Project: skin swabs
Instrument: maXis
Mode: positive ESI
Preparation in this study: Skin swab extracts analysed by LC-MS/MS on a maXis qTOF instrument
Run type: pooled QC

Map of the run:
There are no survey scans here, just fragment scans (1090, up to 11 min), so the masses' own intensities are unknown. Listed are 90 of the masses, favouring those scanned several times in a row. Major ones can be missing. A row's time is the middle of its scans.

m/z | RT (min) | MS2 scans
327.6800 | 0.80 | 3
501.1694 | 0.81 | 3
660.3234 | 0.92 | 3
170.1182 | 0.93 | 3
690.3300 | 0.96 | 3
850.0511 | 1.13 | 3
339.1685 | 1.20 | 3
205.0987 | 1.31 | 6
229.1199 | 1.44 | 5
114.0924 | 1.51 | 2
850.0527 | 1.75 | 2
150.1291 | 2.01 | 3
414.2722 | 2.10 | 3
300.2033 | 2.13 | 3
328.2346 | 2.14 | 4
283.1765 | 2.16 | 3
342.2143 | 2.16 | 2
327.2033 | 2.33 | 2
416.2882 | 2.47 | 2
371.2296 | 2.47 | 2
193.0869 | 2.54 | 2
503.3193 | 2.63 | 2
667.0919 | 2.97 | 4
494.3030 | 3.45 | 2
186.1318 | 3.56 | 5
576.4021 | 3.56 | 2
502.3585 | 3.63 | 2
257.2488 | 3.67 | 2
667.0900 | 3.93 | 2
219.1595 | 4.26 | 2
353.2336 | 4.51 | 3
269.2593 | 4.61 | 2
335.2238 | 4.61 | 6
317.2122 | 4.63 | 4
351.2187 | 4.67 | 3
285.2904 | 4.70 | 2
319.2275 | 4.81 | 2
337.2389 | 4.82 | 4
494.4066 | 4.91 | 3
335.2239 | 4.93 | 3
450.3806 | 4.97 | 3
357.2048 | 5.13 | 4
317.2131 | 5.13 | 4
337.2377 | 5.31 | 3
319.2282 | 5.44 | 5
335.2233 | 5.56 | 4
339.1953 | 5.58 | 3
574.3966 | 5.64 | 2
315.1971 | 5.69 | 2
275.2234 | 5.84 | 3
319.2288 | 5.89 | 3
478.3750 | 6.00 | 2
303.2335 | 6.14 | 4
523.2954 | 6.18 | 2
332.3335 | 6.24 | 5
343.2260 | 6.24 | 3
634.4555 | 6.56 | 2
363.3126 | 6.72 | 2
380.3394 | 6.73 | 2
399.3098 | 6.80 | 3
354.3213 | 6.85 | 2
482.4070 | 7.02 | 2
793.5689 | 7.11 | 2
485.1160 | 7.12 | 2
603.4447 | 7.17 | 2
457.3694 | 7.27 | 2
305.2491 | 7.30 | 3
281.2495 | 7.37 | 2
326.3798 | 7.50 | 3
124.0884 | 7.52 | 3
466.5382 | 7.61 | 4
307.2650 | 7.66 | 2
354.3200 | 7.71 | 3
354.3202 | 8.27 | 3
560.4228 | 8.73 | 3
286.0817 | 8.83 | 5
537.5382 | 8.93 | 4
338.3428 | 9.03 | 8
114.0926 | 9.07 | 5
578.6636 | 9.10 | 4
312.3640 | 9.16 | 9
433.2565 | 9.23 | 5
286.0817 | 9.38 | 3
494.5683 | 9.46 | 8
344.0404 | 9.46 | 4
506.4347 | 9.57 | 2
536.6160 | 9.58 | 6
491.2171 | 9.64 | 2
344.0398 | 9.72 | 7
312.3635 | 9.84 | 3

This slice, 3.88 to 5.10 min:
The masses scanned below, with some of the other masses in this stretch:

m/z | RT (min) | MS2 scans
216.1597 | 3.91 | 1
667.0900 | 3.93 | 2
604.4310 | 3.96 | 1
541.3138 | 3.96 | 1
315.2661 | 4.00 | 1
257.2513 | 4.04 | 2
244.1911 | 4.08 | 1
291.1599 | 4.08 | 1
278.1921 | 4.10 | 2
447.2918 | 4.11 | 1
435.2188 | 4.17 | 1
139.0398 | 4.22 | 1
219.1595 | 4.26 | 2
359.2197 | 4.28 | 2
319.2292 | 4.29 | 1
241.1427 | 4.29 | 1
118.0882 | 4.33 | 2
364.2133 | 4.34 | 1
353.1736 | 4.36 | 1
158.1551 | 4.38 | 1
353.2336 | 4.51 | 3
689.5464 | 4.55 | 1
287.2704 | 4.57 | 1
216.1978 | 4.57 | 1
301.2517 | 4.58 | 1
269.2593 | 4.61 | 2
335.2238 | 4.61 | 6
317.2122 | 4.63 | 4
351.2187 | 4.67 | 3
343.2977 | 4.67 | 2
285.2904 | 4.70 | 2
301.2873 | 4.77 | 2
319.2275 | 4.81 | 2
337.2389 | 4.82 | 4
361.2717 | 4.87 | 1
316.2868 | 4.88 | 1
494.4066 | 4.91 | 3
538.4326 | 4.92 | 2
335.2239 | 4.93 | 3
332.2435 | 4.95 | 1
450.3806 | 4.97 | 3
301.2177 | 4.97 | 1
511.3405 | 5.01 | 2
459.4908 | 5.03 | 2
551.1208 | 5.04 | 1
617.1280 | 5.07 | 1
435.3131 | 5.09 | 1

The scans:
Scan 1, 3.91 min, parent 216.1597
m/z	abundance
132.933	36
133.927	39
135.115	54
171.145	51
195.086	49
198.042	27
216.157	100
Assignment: Best ion formula, uncertain: C11H22NO3+. This scan alone may not settle the call.

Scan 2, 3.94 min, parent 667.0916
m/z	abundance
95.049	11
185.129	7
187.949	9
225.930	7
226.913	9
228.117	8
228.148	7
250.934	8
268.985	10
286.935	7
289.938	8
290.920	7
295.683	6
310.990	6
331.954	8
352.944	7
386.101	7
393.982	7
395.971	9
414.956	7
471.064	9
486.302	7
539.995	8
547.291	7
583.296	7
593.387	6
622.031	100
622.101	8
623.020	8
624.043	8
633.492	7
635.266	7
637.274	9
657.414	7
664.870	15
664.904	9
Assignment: Mass differences fit C2H7N to 622.031.

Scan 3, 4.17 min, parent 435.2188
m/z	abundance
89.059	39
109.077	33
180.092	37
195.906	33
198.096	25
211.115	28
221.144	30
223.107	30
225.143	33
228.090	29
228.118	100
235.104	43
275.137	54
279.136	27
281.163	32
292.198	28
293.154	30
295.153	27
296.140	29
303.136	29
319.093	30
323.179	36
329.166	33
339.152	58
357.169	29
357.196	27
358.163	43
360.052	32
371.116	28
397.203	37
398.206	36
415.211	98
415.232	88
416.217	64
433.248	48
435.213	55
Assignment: Ion formula C24H32FO6+; adduct and structure open. This scan alone may not settle the call. Some main peaks are unassigned, so the spectrum may be mixed.

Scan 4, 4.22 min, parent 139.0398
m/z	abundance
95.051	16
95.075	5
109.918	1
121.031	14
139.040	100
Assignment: Ion formula C7H7O3+; adduct and structure open. This scan alone may not settle the call.

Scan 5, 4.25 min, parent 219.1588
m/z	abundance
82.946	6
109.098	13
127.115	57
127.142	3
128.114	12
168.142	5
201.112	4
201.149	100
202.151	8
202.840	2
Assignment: Probably MG 8:0, C11H22O4, as [M+H]+. This scan alone may not settle the call.
Peak formulas, by exact mass: 201.149 C11H21O3+ (loss of H2O)

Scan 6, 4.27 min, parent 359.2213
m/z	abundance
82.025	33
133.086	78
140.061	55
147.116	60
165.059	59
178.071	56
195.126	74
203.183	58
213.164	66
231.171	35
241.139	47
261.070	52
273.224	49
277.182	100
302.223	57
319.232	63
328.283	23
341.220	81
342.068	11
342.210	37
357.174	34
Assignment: Best ion formula, uncertain: C20H32NaO4+. This scan alone may not settle the call.

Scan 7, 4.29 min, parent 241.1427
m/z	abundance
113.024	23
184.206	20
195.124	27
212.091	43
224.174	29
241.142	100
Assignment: Elutes with scan 5, and together they fit one molecule, C11H22O4, as [M+H]+ there and [M+Na]+ here. The ion is then C11H22NaO4+.

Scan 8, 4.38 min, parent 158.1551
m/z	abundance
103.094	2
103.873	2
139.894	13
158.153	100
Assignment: Best ion formula, uncertain: C9H20NO+. This scan alone may not settle the call.

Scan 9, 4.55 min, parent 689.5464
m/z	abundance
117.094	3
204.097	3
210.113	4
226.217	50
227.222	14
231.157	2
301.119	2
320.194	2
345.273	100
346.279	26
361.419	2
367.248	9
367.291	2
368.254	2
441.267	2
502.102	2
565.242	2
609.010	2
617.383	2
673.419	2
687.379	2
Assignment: Best ion formula, uncertain: C36H73N4O8+.
Peak formulas, by exact mass: 226.217 C14H28NO+; 345.273 C18H37N2O4+

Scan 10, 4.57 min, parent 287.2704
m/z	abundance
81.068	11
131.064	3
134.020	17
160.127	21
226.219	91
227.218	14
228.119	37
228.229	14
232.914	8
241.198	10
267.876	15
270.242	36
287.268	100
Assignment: Ion formula C16H35N2O2+; adduct and structure open. This scan alone may not settle the call. Some main peaks are unassigned, so the spectrum may be mixed.

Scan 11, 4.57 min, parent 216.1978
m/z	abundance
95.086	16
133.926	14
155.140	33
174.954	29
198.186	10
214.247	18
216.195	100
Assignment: Best ion formula, uncertain: C12H26NO2+. This scan alone may not settle the call.

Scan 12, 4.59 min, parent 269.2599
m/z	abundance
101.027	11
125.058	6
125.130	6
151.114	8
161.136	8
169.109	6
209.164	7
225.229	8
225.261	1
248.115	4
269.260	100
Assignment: Best ion formula, uncertain: C16H33N2O+. This scan alone may not settle the call.

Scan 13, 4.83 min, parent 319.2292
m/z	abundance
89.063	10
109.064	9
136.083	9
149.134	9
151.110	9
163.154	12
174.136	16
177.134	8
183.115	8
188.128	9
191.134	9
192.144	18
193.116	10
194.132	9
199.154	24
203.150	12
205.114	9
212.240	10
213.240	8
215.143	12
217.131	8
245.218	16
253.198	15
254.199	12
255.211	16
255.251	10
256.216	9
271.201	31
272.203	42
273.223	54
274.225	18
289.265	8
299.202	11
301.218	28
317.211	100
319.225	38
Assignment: Best ion formula, uncertain: C20H31O3+.

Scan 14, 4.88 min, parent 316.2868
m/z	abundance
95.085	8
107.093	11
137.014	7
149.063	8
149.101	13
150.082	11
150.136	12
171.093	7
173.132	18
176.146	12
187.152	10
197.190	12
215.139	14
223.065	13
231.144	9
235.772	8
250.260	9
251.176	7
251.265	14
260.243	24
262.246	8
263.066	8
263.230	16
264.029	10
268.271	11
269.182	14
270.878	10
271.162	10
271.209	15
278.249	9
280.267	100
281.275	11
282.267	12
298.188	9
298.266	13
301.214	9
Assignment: Best ion formula, uncertain: C18H38NO3+. This scan alone may not settle the call. Some main peaks are unassigned, so the spectrum may be mixed.

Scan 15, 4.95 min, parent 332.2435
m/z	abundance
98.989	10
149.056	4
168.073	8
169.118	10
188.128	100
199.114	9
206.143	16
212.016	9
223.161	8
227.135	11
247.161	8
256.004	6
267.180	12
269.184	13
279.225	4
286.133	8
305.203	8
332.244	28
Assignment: Ion C17H34NO5+, likely [M+H]+ of C17H33NO5; structure open. This scan alone may not settle the call.
Peak formulas, by exact mass: 188.128 C9H18NO3+; 332.244 precursor
Possible structures for C17H33NO5 [M+H]+ (probability): CCCCCCCC(=O)OCCCNC(=O)C(O)C(C)(C)CO (in silico) 0.15; not listed 0.85

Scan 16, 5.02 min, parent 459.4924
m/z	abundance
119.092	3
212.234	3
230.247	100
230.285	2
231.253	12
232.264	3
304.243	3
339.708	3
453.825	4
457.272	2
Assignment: Best ion formula, uncertain: C28H63N2O2+. This scan alone may not settle the call.
Peak formulas, by exact mass: 230.247 C14H32NO+

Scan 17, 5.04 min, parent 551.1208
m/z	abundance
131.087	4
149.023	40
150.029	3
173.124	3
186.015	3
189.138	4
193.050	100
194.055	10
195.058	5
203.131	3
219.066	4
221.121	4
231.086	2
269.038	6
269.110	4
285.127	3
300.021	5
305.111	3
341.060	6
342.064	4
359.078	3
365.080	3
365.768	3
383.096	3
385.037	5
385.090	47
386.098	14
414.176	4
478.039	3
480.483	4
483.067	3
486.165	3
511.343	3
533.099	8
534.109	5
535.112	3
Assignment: [M+H]+ of C28H22O12; best candidate, uncertain: O=C(O)c1ccc(C(=O)OCCOC(=O)c2ccc(C(=O)OCCOC(=O)c3ccc(C(=O)O)cc3)cc2)cc1.
Peak formulas, by exact mass: 131.087 C10H11+; 149.023 C8H5O3+; 193.050 C10H9O4+; 385.090 C20H17O8+
Possible structures for C28H22O12 [M+H]+ (probability): O=C(O)c1ccc(C(=O)OCCOC(=O)c2ccc(C(=O)OCCOC(=O)c3ccc(C(=O)O)cc3)cc2)cc1 0.69; not listed 0.31

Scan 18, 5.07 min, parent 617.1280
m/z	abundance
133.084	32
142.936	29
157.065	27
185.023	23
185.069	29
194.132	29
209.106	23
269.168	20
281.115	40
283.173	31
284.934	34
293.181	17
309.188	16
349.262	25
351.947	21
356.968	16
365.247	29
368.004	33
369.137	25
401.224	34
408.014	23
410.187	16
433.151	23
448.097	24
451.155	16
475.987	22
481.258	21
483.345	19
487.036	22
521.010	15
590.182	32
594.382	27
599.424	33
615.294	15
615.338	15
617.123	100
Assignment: Ion formula C30H26NaO13+; adduct and structure open. Another ion of the same compound would help confirm this. Some main peaks are unassigned, so the spectrum may be mixed.

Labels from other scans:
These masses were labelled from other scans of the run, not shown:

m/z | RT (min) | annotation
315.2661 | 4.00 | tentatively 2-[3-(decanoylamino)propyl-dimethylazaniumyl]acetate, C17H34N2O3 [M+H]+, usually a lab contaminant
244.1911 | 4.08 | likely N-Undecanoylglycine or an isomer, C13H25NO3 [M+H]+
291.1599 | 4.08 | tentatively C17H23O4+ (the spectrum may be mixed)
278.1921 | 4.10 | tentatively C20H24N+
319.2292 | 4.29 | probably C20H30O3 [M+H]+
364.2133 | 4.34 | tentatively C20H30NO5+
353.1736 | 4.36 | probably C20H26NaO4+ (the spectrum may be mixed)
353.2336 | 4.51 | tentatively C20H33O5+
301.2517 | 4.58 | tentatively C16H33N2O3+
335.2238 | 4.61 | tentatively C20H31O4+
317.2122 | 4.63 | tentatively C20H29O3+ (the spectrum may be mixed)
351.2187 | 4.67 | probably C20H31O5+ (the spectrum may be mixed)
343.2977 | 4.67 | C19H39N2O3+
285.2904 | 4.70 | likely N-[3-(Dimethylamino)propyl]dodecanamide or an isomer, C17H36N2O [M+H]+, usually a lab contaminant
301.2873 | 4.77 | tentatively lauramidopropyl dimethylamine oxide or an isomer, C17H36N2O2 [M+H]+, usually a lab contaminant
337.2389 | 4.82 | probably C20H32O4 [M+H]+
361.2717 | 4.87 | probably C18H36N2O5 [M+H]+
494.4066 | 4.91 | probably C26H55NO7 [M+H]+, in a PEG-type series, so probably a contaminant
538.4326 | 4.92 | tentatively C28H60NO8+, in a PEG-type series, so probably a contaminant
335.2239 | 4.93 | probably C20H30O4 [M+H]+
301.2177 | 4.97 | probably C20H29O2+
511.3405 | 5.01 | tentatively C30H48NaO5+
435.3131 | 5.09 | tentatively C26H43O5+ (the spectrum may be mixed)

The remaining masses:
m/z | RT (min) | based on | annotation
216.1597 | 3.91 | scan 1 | tentatively C11H22NO3+
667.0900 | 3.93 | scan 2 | unassigned
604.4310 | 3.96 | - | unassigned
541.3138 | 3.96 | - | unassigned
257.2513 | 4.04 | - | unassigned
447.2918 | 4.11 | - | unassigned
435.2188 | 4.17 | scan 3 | probably C24H32FO6+ (the spectrum may be mixed)
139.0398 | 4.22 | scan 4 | probably C7H7O3+
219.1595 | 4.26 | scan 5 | likely MG 8:0, C11H22O4 [M+H]+
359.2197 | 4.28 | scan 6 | tentatively C20H32NaO4+
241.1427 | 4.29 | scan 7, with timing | probably [M+Na]+ of the molecule that gives 219.1595 (likely MG 8:0)
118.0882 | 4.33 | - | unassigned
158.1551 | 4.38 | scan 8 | tentatively C9H20NO+
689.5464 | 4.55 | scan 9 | tentatively C36H73N4O8+
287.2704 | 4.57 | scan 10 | probably C16H35N2O2+ (the spectrum may be mixed)
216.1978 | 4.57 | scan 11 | tentatively C12H26NO2+
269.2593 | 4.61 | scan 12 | tentatively C16H33N2O+
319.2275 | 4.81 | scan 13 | tentatively C20H31O3+
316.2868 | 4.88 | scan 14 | tentatively C18H38NO3+ (the spectrum may be mixed)
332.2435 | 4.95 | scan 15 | probably C17H33NO5 [M+H]+
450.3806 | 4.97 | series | likely an ethoxylated polymer, one of a series with steps of C2H4O
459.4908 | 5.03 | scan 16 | tentatively C28H63N2O2+
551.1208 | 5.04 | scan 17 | tentatively O=C(O)c1ccc(C(=O)OCCOC(=O)c2ccc(C(=O)OCCOC(=O)c3ccc(C(=O)O)cc3)cc2)cc1, C28H22O12 [M+H]+, usually a lab contaminant
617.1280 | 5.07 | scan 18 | probably C30H26NaO13+ (the spectrum may be mixed)

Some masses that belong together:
- At 4.26 min, 2 masses probably come from one molecule, likely MG 8:0 (C11H22O4): 219.1595 [M+H]+ and 241.1427 [M+Na]+.